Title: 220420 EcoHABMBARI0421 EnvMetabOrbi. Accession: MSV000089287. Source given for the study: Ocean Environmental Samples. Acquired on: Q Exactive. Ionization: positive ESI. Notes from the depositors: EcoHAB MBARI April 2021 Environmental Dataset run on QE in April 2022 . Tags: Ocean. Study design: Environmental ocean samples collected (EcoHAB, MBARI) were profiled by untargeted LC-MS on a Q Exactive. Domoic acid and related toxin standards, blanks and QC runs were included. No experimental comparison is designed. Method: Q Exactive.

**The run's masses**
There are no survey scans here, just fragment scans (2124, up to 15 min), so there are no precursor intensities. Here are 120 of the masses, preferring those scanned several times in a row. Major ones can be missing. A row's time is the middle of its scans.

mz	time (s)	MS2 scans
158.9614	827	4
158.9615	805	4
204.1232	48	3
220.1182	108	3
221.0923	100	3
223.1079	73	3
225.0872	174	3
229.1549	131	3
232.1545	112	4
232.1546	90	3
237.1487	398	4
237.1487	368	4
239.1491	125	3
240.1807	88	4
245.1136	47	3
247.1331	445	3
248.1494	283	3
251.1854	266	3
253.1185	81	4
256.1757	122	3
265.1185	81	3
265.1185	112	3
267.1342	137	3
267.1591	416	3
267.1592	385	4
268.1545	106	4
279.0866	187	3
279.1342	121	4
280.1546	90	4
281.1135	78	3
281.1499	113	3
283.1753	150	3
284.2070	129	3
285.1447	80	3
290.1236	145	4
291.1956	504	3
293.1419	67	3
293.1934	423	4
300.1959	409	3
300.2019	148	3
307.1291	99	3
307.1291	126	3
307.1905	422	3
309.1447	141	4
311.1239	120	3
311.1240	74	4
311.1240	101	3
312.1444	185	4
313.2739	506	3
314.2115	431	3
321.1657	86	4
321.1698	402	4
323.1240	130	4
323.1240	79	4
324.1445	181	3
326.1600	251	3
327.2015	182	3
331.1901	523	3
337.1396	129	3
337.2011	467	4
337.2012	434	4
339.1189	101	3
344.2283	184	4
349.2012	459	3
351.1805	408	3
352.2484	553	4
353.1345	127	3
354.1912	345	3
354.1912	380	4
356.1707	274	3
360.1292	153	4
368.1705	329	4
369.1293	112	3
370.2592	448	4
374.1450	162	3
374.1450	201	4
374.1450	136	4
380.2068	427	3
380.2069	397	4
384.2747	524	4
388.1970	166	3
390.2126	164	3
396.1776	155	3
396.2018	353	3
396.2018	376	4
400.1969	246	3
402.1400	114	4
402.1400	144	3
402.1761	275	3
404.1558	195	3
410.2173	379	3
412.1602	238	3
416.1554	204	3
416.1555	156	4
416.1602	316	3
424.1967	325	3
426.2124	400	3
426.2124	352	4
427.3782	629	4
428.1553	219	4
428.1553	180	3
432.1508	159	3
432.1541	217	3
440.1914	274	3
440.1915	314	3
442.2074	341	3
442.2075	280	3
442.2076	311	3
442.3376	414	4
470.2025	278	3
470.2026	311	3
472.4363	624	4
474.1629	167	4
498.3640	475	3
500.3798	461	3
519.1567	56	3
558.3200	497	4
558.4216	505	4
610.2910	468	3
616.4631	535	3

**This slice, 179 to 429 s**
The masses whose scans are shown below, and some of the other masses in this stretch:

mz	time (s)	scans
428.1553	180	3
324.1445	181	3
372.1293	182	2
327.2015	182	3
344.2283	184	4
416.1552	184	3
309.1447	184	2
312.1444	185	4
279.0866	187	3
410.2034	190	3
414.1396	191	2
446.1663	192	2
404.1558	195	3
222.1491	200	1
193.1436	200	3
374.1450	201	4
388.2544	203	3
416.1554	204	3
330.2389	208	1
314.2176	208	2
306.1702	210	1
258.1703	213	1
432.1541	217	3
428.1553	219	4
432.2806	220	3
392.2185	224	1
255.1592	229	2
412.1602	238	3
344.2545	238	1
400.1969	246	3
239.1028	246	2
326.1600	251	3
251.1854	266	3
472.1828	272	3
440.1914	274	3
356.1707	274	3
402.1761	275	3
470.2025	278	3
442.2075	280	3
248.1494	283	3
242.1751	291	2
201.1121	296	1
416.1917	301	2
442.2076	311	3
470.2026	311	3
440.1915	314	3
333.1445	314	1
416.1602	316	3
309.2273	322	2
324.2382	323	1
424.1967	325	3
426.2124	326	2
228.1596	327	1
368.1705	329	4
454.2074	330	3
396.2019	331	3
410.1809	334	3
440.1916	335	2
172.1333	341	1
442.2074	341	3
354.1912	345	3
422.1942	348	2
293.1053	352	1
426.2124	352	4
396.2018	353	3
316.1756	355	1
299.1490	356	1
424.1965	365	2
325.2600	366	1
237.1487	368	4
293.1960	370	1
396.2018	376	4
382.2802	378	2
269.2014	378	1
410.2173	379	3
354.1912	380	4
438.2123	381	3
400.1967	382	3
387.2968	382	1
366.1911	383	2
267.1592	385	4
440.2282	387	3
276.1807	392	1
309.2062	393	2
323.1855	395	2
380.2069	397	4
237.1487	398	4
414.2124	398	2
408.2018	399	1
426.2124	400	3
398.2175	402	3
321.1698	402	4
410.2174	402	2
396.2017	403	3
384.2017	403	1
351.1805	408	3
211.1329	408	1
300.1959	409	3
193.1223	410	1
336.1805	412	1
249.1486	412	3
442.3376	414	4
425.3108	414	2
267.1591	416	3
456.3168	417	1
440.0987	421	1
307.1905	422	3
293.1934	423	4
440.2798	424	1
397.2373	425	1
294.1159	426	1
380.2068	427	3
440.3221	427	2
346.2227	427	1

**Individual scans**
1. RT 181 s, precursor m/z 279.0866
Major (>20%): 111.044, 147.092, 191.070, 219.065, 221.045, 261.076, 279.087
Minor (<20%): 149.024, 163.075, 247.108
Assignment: Tentative composition C14H15O6+. Confidence 0.75.
Peaks:
111.044 C6H7O2+ (loss of C8H8O4)
149.024 C8H5O3+ (loss of C6H10O3)
163.075 C10H11O2+ (loss of C4H4O4)
191.070 C11H11O3+ (loss of C3H4O3)
219.065 C12H11O4+ (loss of C2H4O2)
221.045 C11H9O5+ (loss of C3H6O)
261.076 C14H13O5+ (loss of H2O)
279.087 C14H15O6+ precursor

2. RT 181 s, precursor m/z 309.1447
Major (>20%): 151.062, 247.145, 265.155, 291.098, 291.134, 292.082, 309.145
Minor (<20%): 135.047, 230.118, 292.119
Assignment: The ion is C15H21N2O5+. This scan alone may not settle the call. Confidence 0.97.
Peaks:
230.118 C14H16NO2+ (loss of CH5NO3)
247.145 C14H19N2O2+ (loss of CH2O3)
265.155 C14H21N2O3+ (loss of CO2)
291.134 C15H19N2O4+ (loss of H2O)
292.119 C15H18NO5+ (loss of NH3)
309.145 C15H21N2O5+ precursor

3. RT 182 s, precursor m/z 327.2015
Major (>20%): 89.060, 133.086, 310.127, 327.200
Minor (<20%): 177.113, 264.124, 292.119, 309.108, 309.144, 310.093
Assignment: [M+H]+ of C14H30O8; a weak lead is heptaethylene glycol, OCCOCCOCCOCCOCCOCCOCCO or something close to it. Confidence 0.66.
Ranked candidates for C14H30O8 [M+H]+:
heptaethylene glycol, OCCOCCOCCOCCOCCOCCOCCO 13%
other 87%
Peaks:
89.060 C4H9O2+
133.086 C6H13O3+ (loss of C8H18O5)
177.113 C8H17O4+ (loss of C6H14O4)
327.200 C14H31O8+ precursor

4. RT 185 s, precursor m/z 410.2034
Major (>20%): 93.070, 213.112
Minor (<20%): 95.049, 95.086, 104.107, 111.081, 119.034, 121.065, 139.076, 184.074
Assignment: Small ions: 139.076 C8H11O2+, 121.065 C8H9O+, 119.034 C4H7O4+, 111.081 C7H11O+, 95.086 C7H11+, 93.070 C7H9+. Formula candidates: C17H32NO10+, score 0.08. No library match. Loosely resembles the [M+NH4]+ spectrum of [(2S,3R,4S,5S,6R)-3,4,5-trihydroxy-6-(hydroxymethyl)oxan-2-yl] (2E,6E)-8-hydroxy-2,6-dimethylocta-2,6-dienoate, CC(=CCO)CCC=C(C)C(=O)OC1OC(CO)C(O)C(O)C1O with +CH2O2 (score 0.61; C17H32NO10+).

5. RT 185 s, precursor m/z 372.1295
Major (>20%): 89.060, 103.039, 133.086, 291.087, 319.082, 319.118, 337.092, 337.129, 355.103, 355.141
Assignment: The ion is C16H22NO9+. Confidence 1.00.
Peaks:
89.060 C4H9O2+
103.039 C4H7O3+
133.086 C6H13O3+
291.087 C15H15O6+
319.082 C16H15O7+ (loss of 2 H2O + NH3)
337.092 C16H17O8+ (loss of H2O + NH3)
355.103 C16H19O9+ (loss of NH3)

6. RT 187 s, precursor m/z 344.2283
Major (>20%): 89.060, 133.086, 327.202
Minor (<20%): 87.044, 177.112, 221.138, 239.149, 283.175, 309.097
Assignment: Elutes with scan 3, and the two masses fit one molecule, C14H30O8, as [M+H]+ there and [M+NH4]+ here. [M+NH4]+ of C14H30O8: heptaethylene glycol, OCCOCCOCCOCCOCCOCCOCCO. Confidence 0.96.
Ranked candidates for C14H30O8 [M+NH4]+:
heptaethylene glycol, OCCOCCOCCOCCOCCOCCOCCO 96%
other 4%
Peaks:
89.060 C4H9O2+ (*CCOCCO)
133.086 C6H13O3+ (*CCOCCOCCO)
177.112 C8H17O4+ (*CCOCCOCCOCCO)
327.202 C14H31O8+ (loss of NH3)

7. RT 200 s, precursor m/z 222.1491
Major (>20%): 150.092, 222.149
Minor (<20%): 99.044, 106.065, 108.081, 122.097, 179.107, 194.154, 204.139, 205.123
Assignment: The ion is C13H20NO2+. Confidence 1.00.
Peaks:
99.044 C5H7O2+ (loss of C8H13N)
106.065 C7H8N+ (loss of C6H12O2)
108.081 C7H10N+ (loss of C6H10O2)
122.097 C8H12N+ (loss of C5H8O2)
150.092 C9H12NO+ (loss of C4H8O)
179.107 C11H15O2+ (loss of C2H5N)
194.154 C12H20NO+ (loss of CO)
204.139 C13H18NO+ (loss of H2O)
205.123 C13H17O2+ (loss of NH3)
222.149 C13H20NO2+ precursor

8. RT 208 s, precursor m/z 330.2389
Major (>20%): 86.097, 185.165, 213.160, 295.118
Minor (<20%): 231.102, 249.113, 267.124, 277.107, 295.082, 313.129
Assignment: [M+H]+ of C16H31N3O4; a weak lead is Ile-Val-Val, CCC(C)C(N)C(=O)NC(C(=O)NC(C(=O)O)C(C)C)C(C)C or something close to it. Confidence 0.50.
Peaks:
86.097 C5H12N+
185.165 C10H21N2O+ (loss of C6H11NO3)
213.160 C11H21N2O2+ (loss of C5H11NO2)

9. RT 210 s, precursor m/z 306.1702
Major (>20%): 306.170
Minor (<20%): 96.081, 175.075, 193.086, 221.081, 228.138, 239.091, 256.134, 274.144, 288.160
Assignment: Ion C17H24NO4+, likely [M+H]+ of C17H23NO4; structure open. Confidence 0.85.
Peaks:
96.081 C6H10N+
175.075 C11H11O2+ (loss of C6H13NO2)
193.086 C11H13O3+ (loss of C6H11NO)
221.081 C12H13O4+ (loss of C5H11N)
228.138 C15H18NO+ (loss of C2H6O3)
256.134 C16H18NO2+
274.144 C16H20NO3+ (loss of CH4O)
288.160 C17H22NO3+ (loss of H2O)
306.170 C17H24NO4+ precursor

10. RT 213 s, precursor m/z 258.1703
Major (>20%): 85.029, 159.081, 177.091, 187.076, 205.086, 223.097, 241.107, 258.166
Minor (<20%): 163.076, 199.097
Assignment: acylcarnitine; CAR 6:1; C13H23NO4; [M+H]+.
Peaks:
85.029 C4H5O2+ (loss of C9H19NO2)
159.081 C11H11O+
163.076 C10H11O2+
177.091 C11H13O2+
199.097 C10H15O4+ (loss of C3H9N)

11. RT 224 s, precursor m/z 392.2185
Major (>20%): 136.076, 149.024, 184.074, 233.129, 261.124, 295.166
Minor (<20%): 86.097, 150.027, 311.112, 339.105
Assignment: Small ions: 136.076 C8H10NO+, 86.097 C5H12N+. Possible markers: 136.076 (tyrosine immonium). Formula candidates: C20H30N3O5+, score 0.23. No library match.

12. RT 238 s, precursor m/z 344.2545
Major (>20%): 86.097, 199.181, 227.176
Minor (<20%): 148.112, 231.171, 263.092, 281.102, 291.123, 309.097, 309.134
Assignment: Ion C17H34N3O4+, likely [M+H]+ of C17H33N3O4; structure open. Confidence 0.95.
Ranked candidates for C17H33N3O4 [M+H]+:
Ile-Ile-Val, CCC(C)C(N)C(=O)NC(C(=O)NC(C(=O)O)C(C)C)C(C)CC 18%
Leu-Ile-Val, CCC(C)C(NC(=O)C(N)CC(C)C)C(=O)NC(C(=O)O)C(C)C 7%
Ile-Leu-Val, CCC(C)C(N)C(=O)NC(CC(C)C)C(=O)NC(C(=O)O)C(C)C 7%
Leu-Leu-Val, CC(C)CC(N)C(=O)NC(CC(C)C)C(=O)NC(C(=O)O)C(C)C 5%
other 63%
Peaks:
86.097 C5H12N+
148.112 C10H14N+
199.181 C11H23N2O+ (loss of C6H11NO3)
227.176 C12H23N2O2+ (loss of C5H11NO2)
231.171 C11H23N2O3+ (loss of C6H11NO)

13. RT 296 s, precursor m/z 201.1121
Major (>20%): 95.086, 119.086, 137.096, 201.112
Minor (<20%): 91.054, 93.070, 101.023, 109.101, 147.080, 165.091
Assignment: The ion is C10H17O4+. Confidence 1.00.
Peaks:
91.054 C7H7+
93.070 C7H9+ (loss of C3H8O4)
95.086 C7H11+ (loss of C3H6O4)
101.023 C4H5O3+ (loss of C6H12O)
109.101 C8H13+ (loss of C2H4O4)
119.086 C9H11+
137.096 C9H13O+ (loss of CH2O2 + H2O)
147.080 C10H11O+ (loss of 3 H2O)
165.091 C10H13O2+ (loss of 2 H2O)
201.112 C10H17O4+ precursor

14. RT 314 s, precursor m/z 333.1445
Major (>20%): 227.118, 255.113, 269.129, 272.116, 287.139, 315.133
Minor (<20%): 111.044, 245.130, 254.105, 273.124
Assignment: Ion C17H21N2O5+, likely [M+H]+ of C17H20N2O5; structure open. Confidence 0.95.
Peaks:
111.044 C6H7O2+
227.118 C14H15N2O+ (loss of C3H6O4)
245.130 C14H17N2O2+ (loss of C3H4O3)
254.105 C15H14N2O2+•
255.113 C15H15N2O2+ (loss of C2H6O3)
269.129 C16H17N2O2+ (loss of CH2O2 + H2O)
272.116 C15H16N2O3+•
273.124 C15H17N2O3+ (loss of C2H4O2)
287.139 C16H19N2O3+ (loss of CH2O2)

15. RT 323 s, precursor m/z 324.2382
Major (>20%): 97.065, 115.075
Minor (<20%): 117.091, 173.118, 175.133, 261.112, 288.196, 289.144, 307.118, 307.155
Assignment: Ion C15H34NO6+, likely [M+NH4]+ of C15H30O6; structure open. Confidence 1.00.
Peaks:
97.065 C6H9O+
115.075 C6H11O2+
117.091 C6H13O2+
173.118 C9H17O3+
175.133 C9H19O3+ (loss of C6H15NO3)

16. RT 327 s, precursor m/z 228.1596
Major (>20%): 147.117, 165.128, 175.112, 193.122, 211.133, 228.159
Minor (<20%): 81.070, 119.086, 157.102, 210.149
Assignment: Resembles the [M+H]+ spectrum of a known compound (NC(CCCCCC(=O)O)CCCCC(=O)O, m/z 246.1700); the precursor differs by -H2O. 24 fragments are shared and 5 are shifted. That gives C12H22NO3+. The scaffold is a hypothesis.
Peaks:
81.070 C6H9+ (loss of C6H13NO3)
119.086 C9H11+
147.117 C11H15+
157.102 C12H13+
165.128 C11H17O+ (loss of CH5NO2)
175.112 C12H15O+ (loss of 2 H2O + NH3)
193.122 C12H17O2+ (loss of H2O + NH3)
211.133 C12H19O3+ (loss of NH3)
228.159 C12H22NO3+ precursor

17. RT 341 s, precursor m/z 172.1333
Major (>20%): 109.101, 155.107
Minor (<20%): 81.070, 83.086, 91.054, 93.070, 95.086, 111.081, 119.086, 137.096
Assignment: Ion C9H18NO2+, likely [M+NH4]+ of C9H14O2; structure open. Confidence 0.83.
Peaks:
81.070 C6H9+ (loss of C3H9NO2)
83.086 C6H11+ (loss of C3H7NO2)
95.086 C7H11+ (loss of C2H7NO2)
109.101 C8H13+ (loss of CH5NO2)
119.086 C9H11+ (loss of 2 H2O + NH3)
137.096 C9H13O+ (loss of H2O + NH3)
155.107 C9H15O2+ (loss of NH3)

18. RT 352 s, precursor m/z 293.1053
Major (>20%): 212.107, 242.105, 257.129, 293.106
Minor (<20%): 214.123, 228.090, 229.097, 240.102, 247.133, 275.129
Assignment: Ion C15H18ClN2O2+, likely [M+H]+ of C15H17ClN2O2; structure open. Confidence 0.74.
Peaks:
212.107 C14H14NO+ (loss of CH4ClNO)
214.123 C14H16NO+ (loss of CH2ClNO)
229.097 C13H13N2O2+ (loss of C2H5Cl)
257.129 C15H17N2O2+ (loss of HCl)
293.106 C15H18ClN2O2+ precursor

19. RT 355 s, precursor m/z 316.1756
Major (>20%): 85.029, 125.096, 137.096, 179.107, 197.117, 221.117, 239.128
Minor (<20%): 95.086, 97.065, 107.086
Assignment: The ion is C15H26NO6+. Confidence 1.00.
Peaks:
85.029 C4H5O2+
95.086 C7H11+
97.065 C6H9O+
107.086 C8H11+
125.096 C8H13O+ (loss of C7H13NO5)
137.096 C9H13O+ (loss of C6H13NO5)
179.107 C11H15O2+ (loss of C4H11NO4)
197.117 C11H17O3+ (loss of C4H9NO3)
221.117 C13H17O3+
239.128 C13H19O4+ (loss of C2H7NO2)

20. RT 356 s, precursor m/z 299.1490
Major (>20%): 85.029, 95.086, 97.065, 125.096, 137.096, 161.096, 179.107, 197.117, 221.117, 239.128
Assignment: Ion C15H23O6+, likely [M+H]+ of C15H22O6; structure open. Confidence 0.92.
Peaks:
85.029 C4H5O2+
95.086 C7H11+
97.065 C6H9O+
125.096 C8H13O+ (loss of C7H10O5)
137.096 C9H13O+ (loss of C6H10O5)
161.096 C11H13O+ (loss of C4H10O5)
179.107 C11H15O2+ (loss of C4H8O4)
197.117 C11H17O3+ (loss of C4H6O3)
221.117 C13H17O3+ (loss of C2H6O3)
239.128 C13H19O4+ (loss of C2H4O2)

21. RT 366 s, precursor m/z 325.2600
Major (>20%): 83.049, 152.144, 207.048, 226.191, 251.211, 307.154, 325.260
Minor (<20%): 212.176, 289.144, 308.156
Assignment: The ion is C17H33N4O2+. This scan alone may not settle the call. Confidence 0.92.
Peaks:
83.049 C5H7O+
152.144 C10H18N+ (loss of C7H15N3O2)
212.176 C11H22N3O+ (loss of C6H11NO)
226.191 C12H24N3O+ (loss of C5H9NO)
251.211 C15H27N2O+ (loss of C2H6N2O)
325.260 C17H33N4O2+ precursor

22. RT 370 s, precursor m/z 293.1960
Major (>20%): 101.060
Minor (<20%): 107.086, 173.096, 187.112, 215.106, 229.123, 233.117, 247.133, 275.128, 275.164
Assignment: Ion C14H29O6+, likely [M+H]+ of C14H28O6; structure open. Confidence 0.88.
Peaks:
101.060 C5H9O2+ (loss of C9H20O4)
107.086 C8H11+

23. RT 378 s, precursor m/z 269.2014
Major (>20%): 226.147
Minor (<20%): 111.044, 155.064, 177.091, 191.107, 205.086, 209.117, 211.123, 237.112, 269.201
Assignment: Ion C18H25N2+, likely [M+H]+ of C18H24N2; structure open. Confidence 0.97.
Ranked candidates for C18H24N2 [M+H]+:
N-propan-2-yl-4-[4-(propan-2-ylamino)phenyl]aniline, CC(C)Nc1ccc(-c2ccc(NC(C)C)cc2)cc1 47%
1-N-phenyl-4-N,4-N-di(propan-2-yl)benzene-1,4-diamine, CC(C)N(c1ccc(Nc2ccccc2)cc1)C(C)C 7%
4-N-phenyl-1-N,4-N-di(propan-2-yl)benzene-1,4-diamine, CC(C)Nc1ccc(N(c2ccccc2)C(C)C)cc1 3%
other 43%
Peaks:
211.123 C14H15N2+ (loss of C4H10)
226.147 C15H18N2+•
269.201 C18H25N2+ precursor

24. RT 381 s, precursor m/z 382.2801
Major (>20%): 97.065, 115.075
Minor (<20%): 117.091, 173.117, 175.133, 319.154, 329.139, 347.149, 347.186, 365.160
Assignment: Ion C18H40NO7+, likely [M+NH4]+ of C18H36O7; structure open. Confidence 0.95. Likely class: Organooxygen compounds.
Ranked candidates for C18H36O7 [M+NH4]+:
CC(O)COC(C)COC(C)COC(C)COC(C)COCC1CO1 (in silico) 7%
CC(O)COC(C)COCC(C)OCC(C)OCC1COC(C)(C)O1 4%
CC(=O)COCC(C)OCC(C)OCC(C)OCC(C)OCC(C)O (in silico) 3%
other 86%
Peaks:
97.065 C6H9O+
115.075 C6H11O2+
117.091 C6H13O2+
173.117 C9H17O3+
175.133 C9H19O3+

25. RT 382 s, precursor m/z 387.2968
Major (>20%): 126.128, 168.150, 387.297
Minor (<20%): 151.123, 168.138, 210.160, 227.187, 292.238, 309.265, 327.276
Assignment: Level 4: C19H38N4O4 | [M+H]+.
Peaks:
126.128 C8H16N+
151.123 C9H15N2+
168.138 C10H18NO+
168.150 C9H18N3+
210.160 C11H20N3O+ (loss of C8H19NO3)
227.187 C11H23N4O+ (loss of C8H16O3)
292.238 C17H30N3O+
309.265 C17H33N4O+ (loss of C2H6O3)
327.276 C17H35N4O2+ (loss of C2H4O2)
387.297 C19H39N4O4+ precursor

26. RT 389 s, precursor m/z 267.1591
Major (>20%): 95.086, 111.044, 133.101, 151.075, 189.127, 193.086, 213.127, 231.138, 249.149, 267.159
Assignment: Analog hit: parthenolide | C=C1C(=O)OC2C1CCC(C)=CCCC1(C)OC21 | [M+H]+ | delta +18.0106 | +H2O. 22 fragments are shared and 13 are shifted. That gives C15H23O4+. The formula is firmer than the structure.
Peaks:
95.086 C7H11+ (loss of C8H12O4)
133.101 C10H13+ (loss of C5H10O4)
151.075 C9H11O2+ (loss of C6H12O2)
189.127 C13H17O+ (loss of C2H6O3)
193.086 C11H13O3+ (loss of C4H10O)
213.127 C15H17O+ (loss of 3 H2O)
231.138 C15H19O2+ (loss of 2 H2O)
249.149 C15H21O3+ (loss of H2O)
267.159 C15H23O4+ precursor

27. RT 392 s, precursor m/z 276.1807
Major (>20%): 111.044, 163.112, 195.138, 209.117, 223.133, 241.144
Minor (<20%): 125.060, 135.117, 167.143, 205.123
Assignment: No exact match. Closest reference: 4-Oxododecanedioic acid, O=C(O)CCCCCCCC(=O)CCC(=O)O ([M+NH4]+ 262.1649), shifted by +14.0157 (+CH2). (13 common, 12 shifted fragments) Ion C13H26NO5+, neutral C13H22O5. The link is tentative.
Peaks:
111.044 C6H7O2+
125.060 C7H9O2+
135.117 C10H15+
163.112 C11H15O+
167.143 C11H19O+ (loss of C2H7NO4)
195.138 C12H19O2+
205.123 C13H17O2+
209.117 C12H17O3+
223.133 C13H19O3+ (loss of 2 H2O + NH3)
241.144 C13H21O4+ (loss of H2O + NH3)

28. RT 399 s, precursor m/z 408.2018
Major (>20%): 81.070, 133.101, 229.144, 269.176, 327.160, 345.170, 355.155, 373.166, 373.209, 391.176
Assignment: Ion C21H30NO7+, likely [M+NH4]+ of C21H26O7; structure open. Confidence 0.96.
Peaks:
81.070 C6H9+
133.101 C10H13+
229.144 C12H21O4+ (loss of C9H9NO3)
269.176 C15H25O4+ (loss of C6H5NO3)
327.160 C20H23O4+
345.170 C20H25O5+ (loss of CH5NO2)
355.155 C21H23O5+ (loss of 2 H2O + NH3)
373.166 C21H25O6+ (loss of H2O + NH3)
391.176 C21H27O7+ (loss of NH3)

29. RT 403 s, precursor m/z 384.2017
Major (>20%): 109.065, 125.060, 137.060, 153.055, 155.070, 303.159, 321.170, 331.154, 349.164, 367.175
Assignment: Ion C19H30NO7+, likely [M+NH4]+ of C19H26O7; structure open. Confidence 0.99.
Peaks:
109.065 C7H9O+
125.060 C7H9O2+
137.060 C8H9O2+
153.055 C8H9O3+
155.070 C8H11O3+
303.159 C18H23O4+
321.170 C18H25O5+ (loss of CH5NO2)
331.154 C19H23O5+ (loss of 2 H2O + NH3)
349.164 C19H25O6+ (loss of H2O + NH3)
367.175 C19H27O7+ (loss of NH3)

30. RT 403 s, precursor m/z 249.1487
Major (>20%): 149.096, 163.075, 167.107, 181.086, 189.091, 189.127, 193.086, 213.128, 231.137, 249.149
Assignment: The ion is C15H21O3+. Confidence 1.00.
Peaks:
149.096 C10H13O+ (loss of C5H8O2)
163.075 C10H11O2+ (loss of C5H10O)
167.107 C10H15O2+ (loss of C5H6O)
181.086 C10H13O3+ (loss of C5H8)
189.091 C12H13O2+ (loss of C3H8O)
189.127 C13H17O+ (loss of C2H4O2)
193.086 C11H13O3+ (loss of C4H8)
213.128 C15H17O+ (loss of 2 H2O)
231.137 C15H19O2+ (loss of H2O)
249.149 C15H21O3+ precursor

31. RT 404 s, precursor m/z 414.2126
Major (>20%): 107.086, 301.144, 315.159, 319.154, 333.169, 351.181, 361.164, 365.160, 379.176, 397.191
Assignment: Ion C20H32NO8+, likely [M+NH4]+ of C20H28O8; structure open. Confidence 0.96.
Peaks:
107.086 C8H11+
301.144 C18H21O4+
315.159 C19H23O4+
319.154 C18H23O5+
333.169 C19H25O5+
351.181 C19H27O6+ (loss of CH5NO2)
361.164 C20H25O6+ (loss of 2 H2O + NH3)
365.160 C19H25O7+
379.176 C20H27O7+ (loss of H2O + NH3)

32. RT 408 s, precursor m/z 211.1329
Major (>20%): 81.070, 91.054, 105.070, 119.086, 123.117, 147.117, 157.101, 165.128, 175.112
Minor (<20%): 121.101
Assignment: A weak lead: FA 12:2;O2, C12H20O4, [M+H-H2O]+. Confidence 0.52.
Peaks:
81.070 C6H9+ (loss of C6H10O3)
91.054 C7H7+ (loss of C5H12O3)
105.070 C8H9+ (loss of C4H10O3)
119.086 C9H11+ (loss of C3H8O3)
121.101 C9H13+ (loss of C3H6O3)
123.117 C9H15+ (loss of C3H4O3)
147.117 C11H15+ (loss of CH2O2 + H2O)
157.101 C12H13+ (loss of 3 H2O)
165.128 C11H17O+ (loss of CH2O2)
175.112 C12H15O+ (loss of 2 H2O)

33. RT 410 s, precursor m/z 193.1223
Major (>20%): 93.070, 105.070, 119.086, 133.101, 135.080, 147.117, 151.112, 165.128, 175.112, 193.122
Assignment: Elutes with scan 32, and the two masses fit one molecule, C12H20O4, as [M+H-H2O]+ there and [M+H-2H2O]+ here. That would make the ion C12H17O2+.
Peaks:
93.070 C7H9+ (loss of C5H8O2)
105.070 C8H9+ (loss of C4H8O2)
119.086 C9H11+ (loss of C3H6O2)
133.101 C10H13+ (loss of C2H4O2)
135.080 C9H11O+ (loss of C3H6O)
147.117 C11H15+ (loss of CH2O2)
151.112 C10H15O+ (loss of C2H2O)
165.128 C11H17O+ (loss of CO)
175.112 C12H15O+ (loss of H2O)
193.122 C12H17O2+ precursor

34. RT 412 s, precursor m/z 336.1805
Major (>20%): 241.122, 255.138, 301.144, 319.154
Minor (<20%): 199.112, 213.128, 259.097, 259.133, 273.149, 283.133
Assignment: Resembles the [M+NH4]+ spectrum of Psilostachyin B (C=C1C(=O)OC2C1CCC(C)=C1CCC(=O)OC12C, m/z 280.1543); the precursor differs by +C3H4O. 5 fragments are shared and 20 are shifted. Formula C18H22O5, [M+NH4]+. The formula is firmer than the structure.
Peaks:
199.112 C14H15O+ (loss of C4H11NO4)
213.128 C15H17O+ (loss of C3H9NO4)
241.122 C16H17O2+
255.138 C17H19O2+
259.097 C15H15O4+
259.133 C16H19O3+ (loss of C2H7NO2)
273.149 C17H21O3+ (loss of CH5NO2)
283.133 C18H19O3+ (loss of 2 H2O + NH3)
301.144 C18H21O4+ (loss of H2O + NH3)
319.154 C18H23O5+ (loss of NH3)

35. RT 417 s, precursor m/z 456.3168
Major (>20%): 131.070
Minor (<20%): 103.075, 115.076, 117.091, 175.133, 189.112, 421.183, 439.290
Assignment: Ion C21H46NO9+, likely [M+NH4]+ of C21H42O9; structure open. Confidence 0.99. Likely class: Organooxygen compounds.
Ranked candidates for C21H42O9 [M+NH4]+:
CC(O)COC(C)COC(C)COC(C)COC(C)COC(C)COC(C)C(=O)O (in silico) 19%
CC(O)COC(C)COC(C)COC(C)COC(C)COC(C)COCCC(=O)O 8%
other 73%
Peaks:
103.075 C5H11O2+
115.076 C6H11O2+
117.091 C6H13O2+
131.070 C6H11O3+
175.133 C9H19O3+
189.112 C9H17O4+

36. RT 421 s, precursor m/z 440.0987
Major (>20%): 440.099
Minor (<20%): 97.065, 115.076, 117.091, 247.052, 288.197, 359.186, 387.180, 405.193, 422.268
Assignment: Small ions: 117.091 C6H13O2+, 115.076 C6H11O2+, 97.065 C6H9O+. Formula: undetermined. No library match.

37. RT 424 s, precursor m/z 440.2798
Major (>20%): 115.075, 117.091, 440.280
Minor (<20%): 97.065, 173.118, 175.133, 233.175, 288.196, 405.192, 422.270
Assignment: Formula only (level 4): ion C27H38NO4+; adduct uncertain.
Peaks:
97.065 C6H9O+
115.075 C6H11O2+
117.091 C6H13O2+
173.118 C9H17O3+
175.133 C9H19O3+
233.175 C12H25O4+
288.196 C18H26NO2+ (loss of C9H12O2)
422.270 C27H36NO3+ (loss of H2O)
440.280 C27H38NO4+ precursor

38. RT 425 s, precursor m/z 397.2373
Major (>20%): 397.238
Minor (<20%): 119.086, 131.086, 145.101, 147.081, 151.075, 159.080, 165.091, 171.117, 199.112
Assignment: The ion is C25H33O4+. Confidence 1.00.
Peaks:
119.086 C9H11+
131.086 C10H11+
145.101 C11H13+
147.081 C10H11O+
151.075 C9H11O2+
159.080 C11H11O+
165.091 C10H13O2+
171.117 C13H15+
199.112 C14H15O+ (loss of C11H18O3)
397.238 C25H33O4+ precursor

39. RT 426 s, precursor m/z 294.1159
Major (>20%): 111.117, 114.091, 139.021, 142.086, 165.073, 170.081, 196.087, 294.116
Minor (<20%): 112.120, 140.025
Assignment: Ion C15H20NO3S+, likely [M+H]+ of C15H19NO3S; structure open. Confidence 0.97.
Peaks:
111.117 C8H15+ (loss of C7H5NO3S)
114.091 C6H12NO+ (loss of C9H8O2S)
139.021 C7H7OS+ (loss of C8H13NO2)
142.086 C7H12NO2+ (loss of C8H8OS)
165.073 C10H13S+ (loss of C5H7NO3)
170.081 C8H12NO3+ (loss of C7H8S)
294.116 C15H20NO3S+ precursor

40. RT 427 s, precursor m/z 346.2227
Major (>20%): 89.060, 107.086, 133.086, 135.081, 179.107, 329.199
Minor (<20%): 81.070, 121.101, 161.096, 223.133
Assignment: The ion is C17H32NO6+. Confidence 1.00.
Peaks:
81.070 C6H9+
89.060 C4H9O2+
107.086 C8H11+
121.101 C9H13+
133.086 C6H13O3+
135.081 C9H11O+
161.096 C11H13O+
179.107 C11H15O2+

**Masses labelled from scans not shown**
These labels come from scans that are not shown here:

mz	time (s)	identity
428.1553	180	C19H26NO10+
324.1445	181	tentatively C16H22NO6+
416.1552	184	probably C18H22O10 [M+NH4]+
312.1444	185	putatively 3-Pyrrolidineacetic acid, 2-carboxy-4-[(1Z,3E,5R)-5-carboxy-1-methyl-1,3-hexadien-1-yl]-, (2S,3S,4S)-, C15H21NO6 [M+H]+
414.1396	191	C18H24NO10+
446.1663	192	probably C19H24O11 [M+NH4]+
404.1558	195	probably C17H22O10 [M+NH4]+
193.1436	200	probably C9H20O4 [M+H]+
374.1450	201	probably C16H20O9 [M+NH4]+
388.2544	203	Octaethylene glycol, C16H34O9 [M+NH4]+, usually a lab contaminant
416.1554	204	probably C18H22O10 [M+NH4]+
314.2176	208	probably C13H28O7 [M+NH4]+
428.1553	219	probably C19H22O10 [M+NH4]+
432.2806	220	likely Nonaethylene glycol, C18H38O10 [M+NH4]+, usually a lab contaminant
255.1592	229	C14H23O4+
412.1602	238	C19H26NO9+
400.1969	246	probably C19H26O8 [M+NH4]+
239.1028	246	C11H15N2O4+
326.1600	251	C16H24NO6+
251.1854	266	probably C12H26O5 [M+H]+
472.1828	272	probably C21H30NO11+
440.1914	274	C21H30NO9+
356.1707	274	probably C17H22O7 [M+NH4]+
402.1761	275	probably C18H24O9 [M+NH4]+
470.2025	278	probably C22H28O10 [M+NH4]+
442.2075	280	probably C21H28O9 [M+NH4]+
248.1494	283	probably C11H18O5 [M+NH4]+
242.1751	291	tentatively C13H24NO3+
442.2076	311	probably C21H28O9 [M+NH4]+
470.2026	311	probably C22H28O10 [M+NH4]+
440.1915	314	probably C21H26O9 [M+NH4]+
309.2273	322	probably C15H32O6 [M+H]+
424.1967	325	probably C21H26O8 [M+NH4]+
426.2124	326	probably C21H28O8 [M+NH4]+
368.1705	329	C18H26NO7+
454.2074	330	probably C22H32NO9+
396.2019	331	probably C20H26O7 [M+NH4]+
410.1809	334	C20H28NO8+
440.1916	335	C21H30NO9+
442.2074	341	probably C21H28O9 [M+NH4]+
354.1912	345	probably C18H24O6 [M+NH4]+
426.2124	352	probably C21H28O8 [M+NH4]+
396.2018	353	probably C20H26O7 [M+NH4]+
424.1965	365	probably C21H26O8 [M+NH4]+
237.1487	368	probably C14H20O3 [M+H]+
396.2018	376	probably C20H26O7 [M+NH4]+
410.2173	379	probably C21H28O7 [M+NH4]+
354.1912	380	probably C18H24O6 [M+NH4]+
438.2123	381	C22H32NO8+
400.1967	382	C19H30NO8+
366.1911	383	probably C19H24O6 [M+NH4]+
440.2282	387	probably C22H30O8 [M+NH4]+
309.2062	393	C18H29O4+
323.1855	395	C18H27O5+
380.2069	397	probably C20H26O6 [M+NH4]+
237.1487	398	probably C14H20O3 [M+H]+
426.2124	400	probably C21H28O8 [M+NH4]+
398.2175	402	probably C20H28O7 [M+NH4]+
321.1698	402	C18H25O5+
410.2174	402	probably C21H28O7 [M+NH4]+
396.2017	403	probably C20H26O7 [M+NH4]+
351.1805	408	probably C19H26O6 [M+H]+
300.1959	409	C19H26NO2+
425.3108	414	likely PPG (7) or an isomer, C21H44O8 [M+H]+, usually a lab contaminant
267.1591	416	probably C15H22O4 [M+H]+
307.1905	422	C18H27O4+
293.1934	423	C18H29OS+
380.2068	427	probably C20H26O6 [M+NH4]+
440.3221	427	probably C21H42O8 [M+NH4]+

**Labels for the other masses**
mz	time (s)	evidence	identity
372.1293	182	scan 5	C16H22NO9+
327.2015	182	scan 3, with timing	probably [M+H]+ of the molecule that gives 344.2283 (heptaethylene glycol), usually a lab contaminant
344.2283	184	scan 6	heptaethylene glycol, C14H30O8 [M+NH4]+, usually a lab contaminant
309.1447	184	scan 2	probably C15H21N2O5+
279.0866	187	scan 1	tentatively C14H15O6+
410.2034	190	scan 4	unlabelled
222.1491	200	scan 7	C13H20NO2+
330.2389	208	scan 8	tentatively Ile-Val-Val or an isomer, C16H31N3O4 [M+H]+
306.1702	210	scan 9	probably C17H23NO4 [M+H]+
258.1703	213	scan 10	CAR 6:1, C13H23NO4 [M+H]+
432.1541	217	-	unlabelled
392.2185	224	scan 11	unlabelled
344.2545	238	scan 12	probably C17H33N3O4 [M+H]+
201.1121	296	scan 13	C10H17O4+
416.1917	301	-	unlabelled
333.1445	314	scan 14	probably C17H20N2O5 [M+H]+
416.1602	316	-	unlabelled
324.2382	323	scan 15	probably C15H30O6 [M+NH4]+
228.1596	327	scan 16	C12H22NO3+
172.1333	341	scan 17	probably C9H14O2 [M+NH4]+
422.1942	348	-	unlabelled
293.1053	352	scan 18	probably C15H17ClN2O2 [M+H]+
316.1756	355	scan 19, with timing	probably [M+NH4]+ of the molecule that gives 299.1490 (C15H22O6)
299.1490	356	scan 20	probably C15H22O6 [M+H]+
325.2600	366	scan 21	probably C17H33N4O2+
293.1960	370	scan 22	probably C14H28O6 [M+H]+
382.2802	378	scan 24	probably C18H36O7 [M+NH4]+
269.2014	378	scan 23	probably C18H24N2 [M+H]+
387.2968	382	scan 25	probably C19H38N4O4 [M+H]+
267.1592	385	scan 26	C15H23O4+
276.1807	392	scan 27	probably C13H22O5 [M+NH4]+
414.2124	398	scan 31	probably C20H28O8 [M+NH4]+
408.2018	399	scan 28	probably C21H26O7 [M+NH4]+
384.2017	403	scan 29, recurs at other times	probably C19H26O7 [M+NH4]+ (perhaps background, or a peak's tail)
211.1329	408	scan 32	tentatively FA 12:2;O2, C12H20O4 [M+H-H2O]+
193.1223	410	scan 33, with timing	probably [M+H-2H2O]+ of the molecule that gives 211.1329 (tentatively FA 12:2;O2)
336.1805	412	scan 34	probably C18H22O5 [M+NH4]+
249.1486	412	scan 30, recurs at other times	C15H21O3+ (perhaps background, or a peak's tail)
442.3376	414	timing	probably [M+NH4]+ of the molecule that gives 425.3108 (likely PPG (7) or an isomer), usually a lab contaminant
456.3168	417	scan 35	probably C21H42O9 [M+NH4]+
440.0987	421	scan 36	unlabelled
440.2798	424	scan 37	C27H38NO4+
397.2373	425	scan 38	C25H33O4+
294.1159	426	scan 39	probably C15H19NO3S [M+H]+
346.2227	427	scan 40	C17H32NO6+

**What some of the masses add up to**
- At 184 s, 2 masses probably come from one molecule, heptaethylene glycol (C14H30O8), usually a lab contaminant: 344.2283 [M+NH4]+ and 327.2015 [M+H]+.
- At 356 s, 2 masses probably come from one molecule, C15H22O6: 299.1490 [M+H]+ and 316.1756 [M+NH4]+.
- At 408 s, 2 masses probably come from one molecule, tentatively FA 12:2;O2 (C12H20O4): 211.1329 [M+H-H2O]+ and 193.1223 [M+H-2H2O]+.
- At 414 s, 2 masses probably come from one molecule, likely PPG (7) or an isomer (C21H44O8), usually a lab contaminant: 425.3108 [M+H]+ and 442.3376 [M+NH4]+.